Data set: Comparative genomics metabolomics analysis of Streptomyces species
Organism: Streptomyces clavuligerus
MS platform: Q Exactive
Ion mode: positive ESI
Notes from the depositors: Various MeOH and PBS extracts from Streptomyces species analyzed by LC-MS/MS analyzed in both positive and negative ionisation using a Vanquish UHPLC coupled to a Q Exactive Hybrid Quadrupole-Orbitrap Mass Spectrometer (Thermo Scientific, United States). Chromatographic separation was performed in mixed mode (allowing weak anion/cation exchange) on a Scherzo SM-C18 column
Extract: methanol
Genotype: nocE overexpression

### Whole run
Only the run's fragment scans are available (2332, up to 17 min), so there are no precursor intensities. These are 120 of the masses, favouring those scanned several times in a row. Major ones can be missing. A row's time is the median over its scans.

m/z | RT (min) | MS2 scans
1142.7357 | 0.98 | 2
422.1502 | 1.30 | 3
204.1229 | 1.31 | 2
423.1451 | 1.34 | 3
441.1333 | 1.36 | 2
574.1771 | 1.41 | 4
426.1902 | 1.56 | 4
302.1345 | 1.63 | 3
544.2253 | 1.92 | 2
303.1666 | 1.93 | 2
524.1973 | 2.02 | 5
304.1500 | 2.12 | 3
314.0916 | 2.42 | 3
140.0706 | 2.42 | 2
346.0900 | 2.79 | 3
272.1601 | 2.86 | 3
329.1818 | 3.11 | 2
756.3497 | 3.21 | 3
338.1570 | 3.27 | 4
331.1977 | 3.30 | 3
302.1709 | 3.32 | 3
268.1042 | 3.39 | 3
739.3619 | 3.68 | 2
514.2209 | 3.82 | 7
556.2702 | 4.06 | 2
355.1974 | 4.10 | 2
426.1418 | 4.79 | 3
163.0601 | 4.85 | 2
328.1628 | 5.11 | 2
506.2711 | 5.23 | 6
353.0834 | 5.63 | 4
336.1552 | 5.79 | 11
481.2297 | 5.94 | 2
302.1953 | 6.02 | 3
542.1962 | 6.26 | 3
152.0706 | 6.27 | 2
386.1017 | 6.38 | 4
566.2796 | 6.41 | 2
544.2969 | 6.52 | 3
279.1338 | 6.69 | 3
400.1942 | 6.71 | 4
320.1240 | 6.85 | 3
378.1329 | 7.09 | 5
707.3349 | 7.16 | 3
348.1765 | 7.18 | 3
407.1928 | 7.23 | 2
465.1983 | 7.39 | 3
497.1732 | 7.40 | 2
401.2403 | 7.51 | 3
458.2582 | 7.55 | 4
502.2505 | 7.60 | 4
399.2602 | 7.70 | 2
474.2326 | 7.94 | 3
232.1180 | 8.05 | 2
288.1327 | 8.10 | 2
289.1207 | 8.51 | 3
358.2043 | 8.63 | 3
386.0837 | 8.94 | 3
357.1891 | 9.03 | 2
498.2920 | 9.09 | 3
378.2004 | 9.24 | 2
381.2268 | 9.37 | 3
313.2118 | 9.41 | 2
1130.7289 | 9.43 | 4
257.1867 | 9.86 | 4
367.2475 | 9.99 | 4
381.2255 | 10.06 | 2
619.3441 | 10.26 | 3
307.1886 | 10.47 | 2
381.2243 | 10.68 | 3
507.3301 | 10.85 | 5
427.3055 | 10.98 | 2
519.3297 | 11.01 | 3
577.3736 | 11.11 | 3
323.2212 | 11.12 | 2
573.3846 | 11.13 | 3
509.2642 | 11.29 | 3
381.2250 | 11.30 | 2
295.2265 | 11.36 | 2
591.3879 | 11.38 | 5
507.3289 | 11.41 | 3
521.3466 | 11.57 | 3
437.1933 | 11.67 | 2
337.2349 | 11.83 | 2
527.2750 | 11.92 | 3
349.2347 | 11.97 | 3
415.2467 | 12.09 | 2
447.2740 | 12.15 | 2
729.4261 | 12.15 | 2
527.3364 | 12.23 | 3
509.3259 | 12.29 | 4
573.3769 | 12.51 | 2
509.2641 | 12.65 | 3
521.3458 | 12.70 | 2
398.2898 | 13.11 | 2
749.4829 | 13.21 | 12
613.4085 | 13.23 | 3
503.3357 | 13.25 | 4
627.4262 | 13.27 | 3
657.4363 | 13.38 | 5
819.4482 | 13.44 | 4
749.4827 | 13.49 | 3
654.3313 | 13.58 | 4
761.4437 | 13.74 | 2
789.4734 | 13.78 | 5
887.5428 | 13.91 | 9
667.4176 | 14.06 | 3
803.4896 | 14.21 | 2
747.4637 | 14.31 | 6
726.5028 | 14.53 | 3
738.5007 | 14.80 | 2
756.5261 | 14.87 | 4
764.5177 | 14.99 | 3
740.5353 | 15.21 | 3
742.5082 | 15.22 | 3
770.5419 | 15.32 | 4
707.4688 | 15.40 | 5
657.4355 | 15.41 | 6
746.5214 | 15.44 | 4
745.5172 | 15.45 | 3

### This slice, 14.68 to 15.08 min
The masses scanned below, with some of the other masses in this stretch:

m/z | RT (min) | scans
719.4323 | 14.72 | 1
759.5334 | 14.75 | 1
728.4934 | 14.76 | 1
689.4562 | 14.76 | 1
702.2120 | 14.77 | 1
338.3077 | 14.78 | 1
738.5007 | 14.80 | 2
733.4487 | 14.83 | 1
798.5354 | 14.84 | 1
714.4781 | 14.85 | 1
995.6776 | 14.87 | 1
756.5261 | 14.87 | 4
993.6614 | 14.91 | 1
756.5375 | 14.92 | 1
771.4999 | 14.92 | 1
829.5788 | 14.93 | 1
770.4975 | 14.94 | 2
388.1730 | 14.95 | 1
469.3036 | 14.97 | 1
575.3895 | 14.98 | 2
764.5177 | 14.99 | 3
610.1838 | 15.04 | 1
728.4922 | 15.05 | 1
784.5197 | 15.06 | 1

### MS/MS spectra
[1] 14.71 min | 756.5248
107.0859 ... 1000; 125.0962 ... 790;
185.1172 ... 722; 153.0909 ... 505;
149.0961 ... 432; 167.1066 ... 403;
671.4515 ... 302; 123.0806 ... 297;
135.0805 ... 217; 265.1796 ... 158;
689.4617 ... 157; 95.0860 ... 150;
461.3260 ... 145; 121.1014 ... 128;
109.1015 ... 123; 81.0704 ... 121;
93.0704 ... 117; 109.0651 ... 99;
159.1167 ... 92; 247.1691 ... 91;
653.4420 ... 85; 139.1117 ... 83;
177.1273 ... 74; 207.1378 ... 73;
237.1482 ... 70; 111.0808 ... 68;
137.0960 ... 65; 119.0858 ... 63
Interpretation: Likely formula C41H70O11 ([M+NH4]+, ion C41H74NO11+). Estimated probability 1.00.
Chance of each structure for C41H70O11 [M+NH4]+: COC1CC(CC2CCC(C)C(C(C)C(=O)O)O2)OC2(OC(C)(C3CCC(C)(C4OC(C5OC(CO)(OC)C(C)CC5C)CC4C)O3)CC2C)C1C 8% | COCC1(O)OC(C2CC(C)C(C3(C)CCC(C4(C)CC(C)C5(OC(CC6CCC(C)C(C(C)C(=O)O)O6)CC(OC)C5C)O4)O3)O2)C(C)CC1C 4% | COC(=O)C(C)C1OC(CC2CC(OC)C(C)C3(O2)OC(C)(C2CCC(C)(C4OC(C5OC(O)(CO)C(C)CC5C)CC4C)O2)CC3C)CCC1C (in silico) 4% | COC1CC(CC(O)CCC(C)C=C(C)C(=O)O)OC2(OC(C)(C3CCC(C)(C4OC(C5OC(OC)(OC)C(C)CC5C)CC4C)O3)CC2C)C1C 4% | none of these 80%
Fragment ions: 81.0704: C6H9+ | 93.0704: C7H9+ | 95.0860: C7H11+ | 107.0859: C8H11+ | 109.0651: C7H9O+ | 109.1015: C8H13+ | 111.0808: C7H11O+ | 119.0858: C9H11+ | 121.1014: C9H13+ | 123.0806: C8H11O+ | 125.0962: C8H13O+ | 135.0805: C9H11O+ | 137.0960: C9H13O+ | 139.1117: C9H15O+ | 149.0961: C10H13O+ | 153.0909: C9H13O2+ | 159.1167: C12H15+ | 167.1066: C10H15O2+ | 177.1273: C12H17O+ | 185.1172: C10H17O3+ | 207.1378: C13H19O2+ | 237.1482: C14H21O3+ | 247.1691: C16H23O2+ | 265.1796: C16H25O3+ | 461.3260: C28H45O5+ | 653.4420: C40H61O7+ | 671.4515: C40H63O8+ | 689.4617: C40H65O9+

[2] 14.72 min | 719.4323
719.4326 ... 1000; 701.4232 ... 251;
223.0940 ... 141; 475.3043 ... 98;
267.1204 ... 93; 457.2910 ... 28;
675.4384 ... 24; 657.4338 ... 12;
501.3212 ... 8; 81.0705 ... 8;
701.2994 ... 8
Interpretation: Likely formula C38H64O11 ([M+Na]+, ion C38H64NaO11+). Estimated probability 0.97.
Fragment ions: 223.0940: C10H16NaO4+ | 267.1204: C12H20NaO5+ | 475.3043: C26H44NaO6+ | 657.4338: C37H62NaO8+ | 701.4232: C38H62NaO10+ | 719.4326: C38H64NaO11+ (precursor)

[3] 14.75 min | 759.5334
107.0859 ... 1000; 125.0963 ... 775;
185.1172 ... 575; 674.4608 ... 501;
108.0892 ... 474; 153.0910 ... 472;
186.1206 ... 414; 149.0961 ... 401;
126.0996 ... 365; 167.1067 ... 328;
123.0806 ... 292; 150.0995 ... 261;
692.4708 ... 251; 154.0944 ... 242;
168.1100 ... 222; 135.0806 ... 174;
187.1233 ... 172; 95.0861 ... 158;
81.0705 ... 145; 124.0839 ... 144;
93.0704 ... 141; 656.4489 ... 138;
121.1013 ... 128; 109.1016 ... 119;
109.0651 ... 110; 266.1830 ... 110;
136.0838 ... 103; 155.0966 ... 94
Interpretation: Small ions: 149.0961 C10H13O+, 135.0806 C9H11O+, 125.0963 C8H13O+, 123.0806 C8H11O+, 121.1013 C9H13+, 109.1016 C8H13+, 109.0651 C7H9O+, 107.0859 C8H11+, 95.0861 C7H11+, 93.0704 C7H9+, 81.0705 C6H9+.

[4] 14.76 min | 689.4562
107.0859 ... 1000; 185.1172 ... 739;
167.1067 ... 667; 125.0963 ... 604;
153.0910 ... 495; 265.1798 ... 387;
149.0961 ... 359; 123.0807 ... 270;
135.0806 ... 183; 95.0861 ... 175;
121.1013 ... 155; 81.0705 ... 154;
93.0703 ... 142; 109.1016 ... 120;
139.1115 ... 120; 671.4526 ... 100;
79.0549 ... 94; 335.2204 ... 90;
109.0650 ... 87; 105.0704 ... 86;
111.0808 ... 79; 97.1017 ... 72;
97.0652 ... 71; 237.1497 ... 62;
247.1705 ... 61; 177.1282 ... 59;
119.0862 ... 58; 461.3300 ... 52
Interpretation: Candidate ion formulas, none certain: C47H61O4+ 0.44. Small ions: 149.0961 C10H13O+, 139.1115 C9H15O+, 135.0806 C9H11O+, 125.0963 C8H13O+, 123.0807 C8H11O+, 121.1013 C9H13+, 111.0808 C7H11O+, 109.1016 C8H13+, 109.0650 C7H9O+, 107.0859 C8H11+, 105.0704 C8H9+, 97.1017 C7H13+, 97.0652 C6H9O+, 95.0861 C7H11+, 93.0703 C7H9+, 81.0705 C6H9+.

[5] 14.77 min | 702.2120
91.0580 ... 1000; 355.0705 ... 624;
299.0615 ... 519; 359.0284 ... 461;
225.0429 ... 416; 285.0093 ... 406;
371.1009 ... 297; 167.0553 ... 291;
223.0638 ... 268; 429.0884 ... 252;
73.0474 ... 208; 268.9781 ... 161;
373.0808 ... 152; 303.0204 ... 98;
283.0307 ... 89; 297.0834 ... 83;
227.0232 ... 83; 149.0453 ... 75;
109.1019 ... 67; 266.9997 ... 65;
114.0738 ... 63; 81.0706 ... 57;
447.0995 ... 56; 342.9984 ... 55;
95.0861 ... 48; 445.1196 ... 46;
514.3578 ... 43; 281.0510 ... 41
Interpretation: Reads as siloxane background ion. Estimated probability 0.95.

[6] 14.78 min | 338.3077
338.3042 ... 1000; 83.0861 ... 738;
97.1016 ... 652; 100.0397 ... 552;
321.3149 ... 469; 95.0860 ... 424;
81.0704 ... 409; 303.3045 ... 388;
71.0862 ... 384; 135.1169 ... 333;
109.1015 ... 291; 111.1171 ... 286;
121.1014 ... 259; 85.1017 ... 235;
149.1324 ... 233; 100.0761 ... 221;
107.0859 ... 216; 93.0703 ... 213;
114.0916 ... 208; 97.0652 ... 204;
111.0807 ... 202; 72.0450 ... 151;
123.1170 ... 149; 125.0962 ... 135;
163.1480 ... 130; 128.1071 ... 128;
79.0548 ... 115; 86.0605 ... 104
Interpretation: Small ions: 135.1169 C10H15+, 128.1071 C7H14NO+, 125.0962 C8H13O+, 123.1170 C9H15+, 121.1014 C9H13+, 114.0916 C6H12NO+, 111.1171 C8H15+, 111.0807 C7H11O+, 109.1015 C8H13+, 107.0859 C8H11+, 100.0761 C5H10NO+, 100.0397 C4H6NO2+, 97.1016 C7H13+, 97.0652 C6H9O+, 95.0860 C7H11+, 93.0703 C7H9+, 86.0605 C4H8NO+, 85.1017 C6H13+, 83.0861 C6H11+, 81.0704 C6H9+, 79.0548 C6H7+.

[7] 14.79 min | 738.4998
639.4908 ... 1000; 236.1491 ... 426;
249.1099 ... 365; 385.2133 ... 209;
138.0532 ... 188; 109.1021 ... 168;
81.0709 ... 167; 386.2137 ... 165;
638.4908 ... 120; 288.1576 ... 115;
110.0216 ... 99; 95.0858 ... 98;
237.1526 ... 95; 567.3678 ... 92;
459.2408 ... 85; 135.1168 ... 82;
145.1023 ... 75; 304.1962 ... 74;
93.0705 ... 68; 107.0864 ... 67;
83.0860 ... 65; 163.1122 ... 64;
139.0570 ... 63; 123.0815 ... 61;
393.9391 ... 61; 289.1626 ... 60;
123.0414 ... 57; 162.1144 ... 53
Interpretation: Small ions: 163.1122 C11H15O+, 135.1168 C10H15+, 95.0858 C7H11+, 83.0860 C6H11+.

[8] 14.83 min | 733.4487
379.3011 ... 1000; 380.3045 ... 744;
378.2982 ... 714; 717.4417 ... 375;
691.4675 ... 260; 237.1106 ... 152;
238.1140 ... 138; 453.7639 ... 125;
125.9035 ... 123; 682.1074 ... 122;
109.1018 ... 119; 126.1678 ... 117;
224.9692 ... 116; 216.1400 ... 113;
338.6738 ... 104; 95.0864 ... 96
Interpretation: Likely formula C39H66O11 ([M+Na]+, ion C39H66NaO11+). This ion alone may not settle the call. Estimated probability 0.90.
Fragment ions: 95.0864: C7H11+ | 109.1018: C8H13+ | 237.1106: C11H18NaO4+ | 379.3011: C27H39O+ | 380.3045: C25H41NaO+•

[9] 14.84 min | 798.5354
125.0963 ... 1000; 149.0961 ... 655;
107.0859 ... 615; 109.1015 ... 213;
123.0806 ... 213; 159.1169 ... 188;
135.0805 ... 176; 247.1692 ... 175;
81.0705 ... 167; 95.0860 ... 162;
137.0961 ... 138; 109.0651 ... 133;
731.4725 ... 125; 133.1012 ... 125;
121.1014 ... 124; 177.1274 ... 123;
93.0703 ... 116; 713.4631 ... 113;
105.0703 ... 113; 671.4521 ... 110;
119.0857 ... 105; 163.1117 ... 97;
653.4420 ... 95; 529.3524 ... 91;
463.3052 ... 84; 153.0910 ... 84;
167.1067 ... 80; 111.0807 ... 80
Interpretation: Tentatively COC(=O)C(C)C1OC(CC2CC(OC)C(C)C3(O2)OC(C)(C2CCC(C)(C4OC(C5OC(O)(COC(C)=O)C(C)CC5C)CC4C)O2)CC3C)CCC1C or a related isomer (C43H72O12, [M+NH4]+). Estimated probability 0.51.
Chance of each structure for C43H72O12 [M+NH4]+: COC(=O)C(C)C1OC(CC2CC(OC)C(C)C3(O2)OC(C)(C2CCC(C)(C4OC(C5OC(O)(COC(C)=O)C(C)CC5C)CC4C)O2)CC3C)CCC1C 27% | COC1CC(CC2CCC(C)C(C(C)C(=O)O)O2)OC2(OC(C)(C3CCC(C)(C4OC(C5OC(COC(C)=O)(OC)C(C)CC5C)CC4C)O3)CC2C)C1C (in silico) 3% | none of these 70%
Fragment ions: 81.0705: C6H9+ | 93.0703: C7H9+ | 95.0860: C7H11+ | 105.0703: C8H9+ | 107.0859: C8H11+ | 109.0651: C7H9O+ | 109.1015: C8H13+ | 111.0807: C7H11O+ | 119.0857: C9H11+ | 121.1014: C9H13+ | 123.0806: C8H11O+ | 125.0963: C8H13O+ | 133.1012: C10H13+ | 135.0805: C9H11O+ | 137.0961: C9H13O+ | 149.0961: C10H13O+ | 153.0910: C9H13O2+ | 159.1169: C12H15+ | 163.1117: C11H15O+ | 167.1067: C10H15O2+ | 177.1274: C12H17O+ | 247.1692: C16H23O2+ | 463.3052: C27H43O6+ | 653.4420: C40H61O7+ | 671.4521: C40H63O8+ | 713.4631: C42H65O9+ | 731.4725: C42H67O10+

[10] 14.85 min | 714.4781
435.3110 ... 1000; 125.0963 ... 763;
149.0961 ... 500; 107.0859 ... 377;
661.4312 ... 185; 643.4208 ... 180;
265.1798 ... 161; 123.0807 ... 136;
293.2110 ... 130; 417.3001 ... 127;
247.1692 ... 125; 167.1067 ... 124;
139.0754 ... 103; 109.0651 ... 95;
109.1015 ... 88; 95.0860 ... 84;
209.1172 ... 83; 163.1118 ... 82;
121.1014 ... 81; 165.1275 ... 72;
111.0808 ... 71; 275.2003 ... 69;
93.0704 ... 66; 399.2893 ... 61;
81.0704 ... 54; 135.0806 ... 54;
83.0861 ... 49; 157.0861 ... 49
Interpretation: Likely formula C38H64O11 ([M+NH4]+, ion C38H68NO11+). Estimated probability 1.00.
Fragment ions: 81.0704: C6H9+ | 83.0861: C6H11+ | 93.0704: C7H9+ | 95.0860: C7H11+ | 107.0859: C8H11+ | 109.0651: C7H9O+ | 109.1015: C8H13+ | 111.0808: C7H11O+ | 121.1014: C9H13+ | 123.0807: C8H11O+ | 125.0963: C8H13O+ | 135.0806: C9H11O+ | 139.0754: C8H11O2+ | 149.0961: C10H13O+ | 157.0861: C8H13O3+ | 163.1118: C11H15O+ | 165.1275: C11H17O+ | 167.1067: C10H15O2+ | 209.1172: C12H17O3+ | 247.1692: C16H23O2+ | 265.1798: C16H25O3+ | 275.2003: C18H27O2+ | 293.2110: C18H29O3+ | 417.3001: C26H41O4+ | 435.3110: C26H43O5+ | 643.4208: C38H59O8+ | 661.4312: C38H61O9+

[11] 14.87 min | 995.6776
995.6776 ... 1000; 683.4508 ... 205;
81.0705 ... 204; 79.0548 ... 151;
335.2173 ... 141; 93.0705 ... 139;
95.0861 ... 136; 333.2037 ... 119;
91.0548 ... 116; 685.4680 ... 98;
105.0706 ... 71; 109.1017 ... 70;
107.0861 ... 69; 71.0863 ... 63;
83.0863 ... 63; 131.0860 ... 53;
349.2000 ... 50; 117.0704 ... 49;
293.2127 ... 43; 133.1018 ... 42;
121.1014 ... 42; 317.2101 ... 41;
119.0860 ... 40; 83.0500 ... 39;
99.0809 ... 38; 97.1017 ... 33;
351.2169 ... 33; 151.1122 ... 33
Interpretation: Small ions: 151.1122 C10H15O+, 133.1018 C10H13+, 131.0860 C10H11+, 121.1014 C9H13+, 119.0860 C9H11+, 117.0704 C9H9+, 109.1017 C8H13+, 107.0861 C8H11+, 99.0809 C6H11O+, 97.1017 C7H13+, 95.0861 C7H11+, 93.0705 C7H9+, 91.0548 C7H7+, 81.0705 C6H9+, 79.0548 C6H7+.

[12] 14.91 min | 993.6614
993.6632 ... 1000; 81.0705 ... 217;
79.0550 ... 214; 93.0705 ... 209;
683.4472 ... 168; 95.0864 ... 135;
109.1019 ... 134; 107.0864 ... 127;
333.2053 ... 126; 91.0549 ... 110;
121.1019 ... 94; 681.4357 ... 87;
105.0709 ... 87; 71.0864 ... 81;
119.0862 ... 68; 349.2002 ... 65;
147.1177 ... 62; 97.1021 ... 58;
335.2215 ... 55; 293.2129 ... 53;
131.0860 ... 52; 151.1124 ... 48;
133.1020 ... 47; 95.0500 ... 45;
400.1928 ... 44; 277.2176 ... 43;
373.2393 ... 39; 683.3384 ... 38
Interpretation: Small ions: 151.1124 C10H15O+, 131.0860 C10H11+, 119.0862 C9H11+, 93.0705 C7H9+.

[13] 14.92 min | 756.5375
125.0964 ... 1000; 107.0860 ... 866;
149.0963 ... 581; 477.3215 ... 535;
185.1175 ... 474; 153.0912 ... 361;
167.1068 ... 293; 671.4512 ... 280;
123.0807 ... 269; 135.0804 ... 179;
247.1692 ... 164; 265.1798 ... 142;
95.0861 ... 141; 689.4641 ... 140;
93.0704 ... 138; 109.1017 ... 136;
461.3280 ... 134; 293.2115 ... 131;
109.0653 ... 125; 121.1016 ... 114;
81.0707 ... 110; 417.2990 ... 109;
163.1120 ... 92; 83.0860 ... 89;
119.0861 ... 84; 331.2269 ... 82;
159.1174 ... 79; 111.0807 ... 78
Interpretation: Candidate ion formulas, none certain: C38H79NO11P+ 0.17. Small ions: 163.1120 C11H15O+, 159.1174 C12H15+, 153.0912 C9H13O2+, 149.0963 C10H13O+, 135.0804 C9H11O+, 125.0964 C8H13O+, 123.0807 C8H11O+, 121.1016 C9H13+, 119.0861 C9H11+, 111.0807 C7H11O+, 109.1017 C8H13+, 109.0653 C7H9O+, 107.0860 C8H11+, 95.0861 C7H11+, 93.0704 C7H9+, 83.0860 C6H11+.

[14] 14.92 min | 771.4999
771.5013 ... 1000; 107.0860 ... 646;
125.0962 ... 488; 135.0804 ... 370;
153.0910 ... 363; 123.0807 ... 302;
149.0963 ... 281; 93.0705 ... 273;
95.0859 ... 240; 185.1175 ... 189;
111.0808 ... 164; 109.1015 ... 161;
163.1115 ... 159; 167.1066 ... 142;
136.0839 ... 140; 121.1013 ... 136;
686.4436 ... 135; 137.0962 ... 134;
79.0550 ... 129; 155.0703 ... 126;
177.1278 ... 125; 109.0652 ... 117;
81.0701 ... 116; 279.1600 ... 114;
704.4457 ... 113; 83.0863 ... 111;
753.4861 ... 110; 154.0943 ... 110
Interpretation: Small ions: 163.1115 C11H15O+, 155.0703 C8H11O3+, 149.0963 C10H13O+, 137.0962 C9H13O+, 135.0804 C9H11O+, 125.0962 C8H13O+, 123.0807 C8H11O+, 121.1013 C9H13+, 111.0808 C7H11O+, 109.1015 C8H13+, 109.0652 C7H9O+, 107.0860 C8H11+, 95.0859 C7H11+, 93.0705 C7H9+, 81.0701 C6H9+.

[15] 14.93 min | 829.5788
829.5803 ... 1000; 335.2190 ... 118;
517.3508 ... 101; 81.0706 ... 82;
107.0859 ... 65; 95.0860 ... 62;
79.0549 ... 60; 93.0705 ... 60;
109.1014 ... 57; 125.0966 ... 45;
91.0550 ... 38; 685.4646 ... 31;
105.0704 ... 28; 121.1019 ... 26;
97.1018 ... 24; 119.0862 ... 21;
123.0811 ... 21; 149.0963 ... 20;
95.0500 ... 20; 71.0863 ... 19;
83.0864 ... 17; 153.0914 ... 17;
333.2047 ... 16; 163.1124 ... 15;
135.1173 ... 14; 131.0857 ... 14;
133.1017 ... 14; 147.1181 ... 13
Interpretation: Best ion formula, uncertain: C44H81N2O12+. This ion alone may not settle the call. Estimated probability 0.60.
Fragment ions: 71.0863: C5H11+ | 79.0549: C6H7+ | 81.0706: C6H9+ | 83.0864: C6H11+ | 91.0550: C7H7+ | 93.0705: C7H9+ | 95.0500: C6H7O+ | 95.0860: C7H11+ | 97.1018: C7H13+ | 105.0704: C8H9+ | 107.0859: C8H11+ | 109.1014: C8H13+ | 119.0862: C9H11+ | 121.1019: C9H13+ | 123.0811: C8H11O+ | 125.0966: C8H13O+ | 131.0857: C10H11+ | 133.1017: C10H13+ | 135.1173: C10H15+ | 149.0963: C10H13O+ | 153.0914: C9H13O2+ | 163.1124: C11H15O+ | 335.2190: C15H31N2O6+ | 685.4646: C36H65N2O10+ | 829.5803: C44H81N2O12+ (precursor)

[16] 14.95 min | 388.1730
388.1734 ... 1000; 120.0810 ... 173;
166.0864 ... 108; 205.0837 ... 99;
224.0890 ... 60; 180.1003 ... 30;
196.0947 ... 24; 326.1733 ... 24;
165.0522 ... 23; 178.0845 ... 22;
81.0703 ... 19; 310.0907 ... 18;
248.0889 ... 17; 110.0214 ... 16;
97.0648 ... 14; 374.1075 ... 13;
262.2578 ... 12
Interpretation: Likely formula C19H27NO6 ([M+Na]+, ion C19H27NNaO6+). This ion alone may not settle the call. Estimated probability 0.89.
Fragment ions: 81.0703: C6H9+ | 97.0648: C6H9O+ | 110.0214: C3H5NNaO2+ | 120.0810: C8H10N+ | 165.0522: C7H10NaO3+ | 166.0864: C9H12NO2+ | 178.0845: C8H13NNaO2+ | 180.1003: C8H15NNaO2+ | 196.0947: C8H15NNaO3+ | 205.0837: C10H14NaO3+ | 224.0890: C9H15NNaO4+ | 248.0889: C11H15NNaO4+ | 326.1733: C18H25NNaO3+ | 388.1734: C19H27NNaO6+ (precursor)

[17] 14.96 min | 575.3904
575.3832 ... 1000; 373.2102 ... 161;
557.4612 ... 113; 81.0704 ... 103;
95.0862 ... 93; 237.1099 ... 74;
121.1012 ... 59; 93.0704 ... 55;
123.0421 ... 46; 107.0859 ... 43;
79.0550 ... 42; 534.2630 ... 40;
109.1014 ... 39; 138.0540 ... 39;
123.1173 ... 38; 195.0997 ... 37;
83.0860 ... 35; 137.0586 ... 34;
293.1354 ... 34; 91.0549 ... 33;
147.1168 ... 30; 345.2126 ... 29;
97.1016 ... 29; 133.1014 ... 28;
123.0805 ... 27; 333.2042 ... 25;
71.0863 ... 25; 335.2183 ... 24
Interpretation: Small ions: 147.1168 C11H15+, 133.1014 C10H13+, 123.1173 C9H15+, 123.0805 C8H11O+, 121.1012 C9H13+, 109.1014 C8H13+, 107.0859 C8H11+, 97.1016 C7H13+, 93.0704 C7H9+, 83.0860 C6H11+, 81.0704 C6H9+.

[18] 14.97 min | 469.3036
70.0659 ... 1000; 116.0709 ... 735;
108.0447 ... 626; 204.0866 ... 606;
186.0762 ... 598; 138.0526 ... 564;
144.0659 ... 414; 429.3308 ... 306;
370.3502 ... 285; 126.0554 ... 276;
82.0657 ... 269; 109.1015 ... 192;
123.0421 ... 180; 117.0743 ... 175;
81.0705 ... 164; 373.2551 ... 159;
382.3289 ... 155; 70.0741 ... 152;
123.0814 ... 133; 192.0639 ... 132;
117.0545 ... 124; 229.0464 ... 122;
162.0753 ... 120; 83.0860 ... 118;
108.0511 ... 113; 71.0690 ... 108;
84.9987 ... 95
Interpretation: Small ions: 144.0659 C6H10NO3+, 126.0554 C6H8NO2+, 117.0545 C5H9O3+, 116.0709 C5H10NO2+, 109.1015 C8H13+, 108.0447 C6H6NO+, 83.0860 C6H11+, 82.0657 C5H8N+, 81.0705 C6H9+.

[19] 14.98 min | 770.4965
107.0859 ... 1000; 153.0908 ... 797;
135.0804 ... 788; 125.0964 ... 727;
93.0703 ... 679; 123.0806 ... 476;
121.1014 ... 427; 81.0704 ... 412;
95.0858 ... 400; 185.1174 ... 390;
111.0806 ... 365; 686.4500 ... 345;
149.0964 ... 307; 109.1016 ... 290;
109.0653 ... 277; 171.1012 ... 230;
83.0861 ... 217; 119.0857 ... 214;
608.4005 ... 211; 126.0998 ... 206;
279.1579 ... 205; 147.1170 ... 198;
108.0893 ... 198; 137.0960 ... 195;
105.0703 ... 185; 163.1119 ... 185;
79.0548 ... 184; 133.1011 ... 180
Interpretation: Small ions: 163.1119 C11H15O+, 149.0964 C10H13O+, 147.1170 C11H15+, 137.0960 C9H13O+, 135.0804 C9H11O+, 133.1011 C10H13+, 125.0964 C8H13O+, 123.0806 C8H11O+, 121.1014 C9H13+, 119.0857 C9H11+, 111.0806 C7H11O+, 109.1016 C8H13+, 109.0653 C7H9O+, 107.0859 C8H11+, 105.0703 C8H9+, 95.0858 C7H11+, 93.0703 C7H9+, 83.0861 C6H11+, 81.0704 C6H9+, 79.0548 C6H7+.

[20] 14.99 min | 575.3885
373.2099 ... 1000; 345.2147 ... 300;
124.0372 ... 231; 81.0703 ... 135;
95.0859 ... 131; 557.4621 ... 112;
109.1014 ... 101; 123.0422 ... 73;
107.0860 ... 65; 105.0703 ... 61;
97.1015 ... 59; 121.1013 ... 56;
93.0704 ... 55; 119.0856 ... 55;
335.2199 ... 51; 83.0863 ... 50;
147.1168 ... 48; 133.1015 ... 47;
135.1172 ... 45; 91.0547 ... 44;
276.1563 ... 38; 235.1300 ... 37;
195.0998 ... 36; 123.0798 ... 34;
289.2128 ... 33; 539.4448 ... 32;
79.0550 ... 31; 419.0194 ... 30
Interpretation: Small ions: 121.1013 C9H13+, 119.0856 C9H11+, 109.1014 C8H13+, 107.0860 C8H11+, 105.0703 C8H9+, 97.1015 C7H13+, 95.0859 C7H11+, 93.0704 C7H9+, 81.0703 C6H9+.

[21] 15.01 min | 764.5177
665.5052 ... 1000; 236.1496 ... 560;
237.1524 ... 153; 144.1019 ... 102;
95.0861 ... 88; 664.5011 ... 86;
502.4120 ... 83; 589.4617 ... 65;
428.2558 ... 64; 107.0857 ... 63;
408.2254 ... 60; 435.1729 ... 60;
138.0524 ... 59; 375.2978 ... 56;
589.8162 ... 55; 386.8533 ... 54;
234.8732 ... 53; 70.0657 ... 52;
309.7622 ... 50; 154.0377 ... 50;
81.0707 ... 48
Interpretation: Small ions: 144.1019 C7H14NO2+, 107.0857 C8H11+, 95.0861 C7H11+.

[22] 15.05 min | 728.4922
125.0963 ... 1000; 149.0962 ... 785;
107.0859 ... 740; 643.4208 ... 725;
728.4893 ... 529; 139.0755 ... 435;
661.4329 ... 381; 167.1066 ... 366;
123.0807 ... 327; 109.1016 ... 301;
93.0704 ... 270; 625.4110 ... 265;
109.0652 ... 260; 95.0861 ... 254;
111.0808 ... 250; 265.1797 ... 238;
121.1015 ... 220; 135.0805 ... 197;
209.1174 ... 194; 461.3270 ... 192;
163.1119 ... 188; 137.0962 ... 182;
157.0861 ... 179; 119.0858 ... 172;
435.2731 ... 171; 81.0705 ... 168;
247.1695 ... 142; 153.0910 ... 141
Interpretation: Candidate ion formulas, none certain: C39H70NO11+ 0.25. Small ions: 163.1119 C11H15O+, 157.0861 C8H13O3+, 149.0962 C10H13O+, 139.0755 C8H11O2+, 137.0962 C9H13O+, 135.0805 C9H11O+, 125.0963 C8H13O+, 123.0807 C8H11O+, 121.1015 C9H13+, 119.0858 C9H11+, 111.0808 C7H11O+, 109.1016 C8H13+, 109.0652 C7H9O+, 107.0859 C8H11+, 95.0861 C7H11+, 93.0704 C7H9+.

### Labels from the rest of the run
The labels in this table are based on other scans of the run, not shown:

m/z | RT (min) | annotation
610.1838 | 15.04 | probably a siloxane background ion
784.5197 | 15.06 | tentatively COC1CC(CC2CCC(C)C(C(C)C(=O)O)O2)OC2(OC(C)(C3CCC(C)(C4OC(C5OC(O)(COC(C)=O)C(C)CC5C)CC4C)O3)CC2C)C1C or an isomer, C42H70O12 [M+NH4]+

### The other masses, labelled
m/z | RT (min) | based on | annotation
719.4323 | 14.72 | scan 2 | probably C38H64O11 [M+Na]+
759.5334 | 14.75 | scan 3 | unassigned
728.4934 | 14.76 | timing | probably [M+NH4]+ of the molecule that gives 733.4487 (C39H66O11)
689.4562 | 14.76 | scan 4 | unassigned
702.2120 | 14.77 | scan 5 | probably a siloxane background ion
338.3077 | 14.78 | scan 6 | unassigned
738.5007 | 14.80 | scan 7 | unassigned
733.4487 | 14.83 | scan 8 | probably C39H66O11 [M+Na]+
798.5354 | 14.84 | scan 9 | tentatively COC(=O)C(C)C1OC(CC2CC(OC)C(C)C3(O2)OC(C)(C2CCC(C)(C4OC(C5OC(O)(COC(C)=O)C(C)CC5C)CC4C)O2)CC3C)CCC1C or an isomer, C43H72O12 [M+NH4]+
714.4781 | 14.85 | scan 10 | probably C38H64O11 [M+NH4]+
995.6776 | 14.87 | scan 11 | unassigned
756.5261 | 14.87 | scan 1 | probably C41H70O11 [M+NH4]+
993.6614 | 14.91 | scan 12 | unassigned
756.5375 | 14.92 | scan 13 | unassigned
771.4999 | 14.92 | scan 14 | unassigned
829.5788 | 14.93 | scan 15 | tentatively C44H81N2O12+
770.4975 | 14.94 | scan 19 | unassigned
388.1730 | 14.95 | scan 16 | probably C19H27NO6 [M+Na]+
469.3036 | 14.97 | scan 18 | unassigned
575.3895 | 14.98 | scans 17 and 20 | unassigned
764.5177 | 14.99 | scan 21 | unassigned
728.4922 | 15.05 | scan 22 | unassigned

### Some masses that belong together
- At 14.83 min, 2 masses probably come from one molecule, C39H66O11: 733.4487 [M+Na]+ and 728.4934 [M+NH4]+.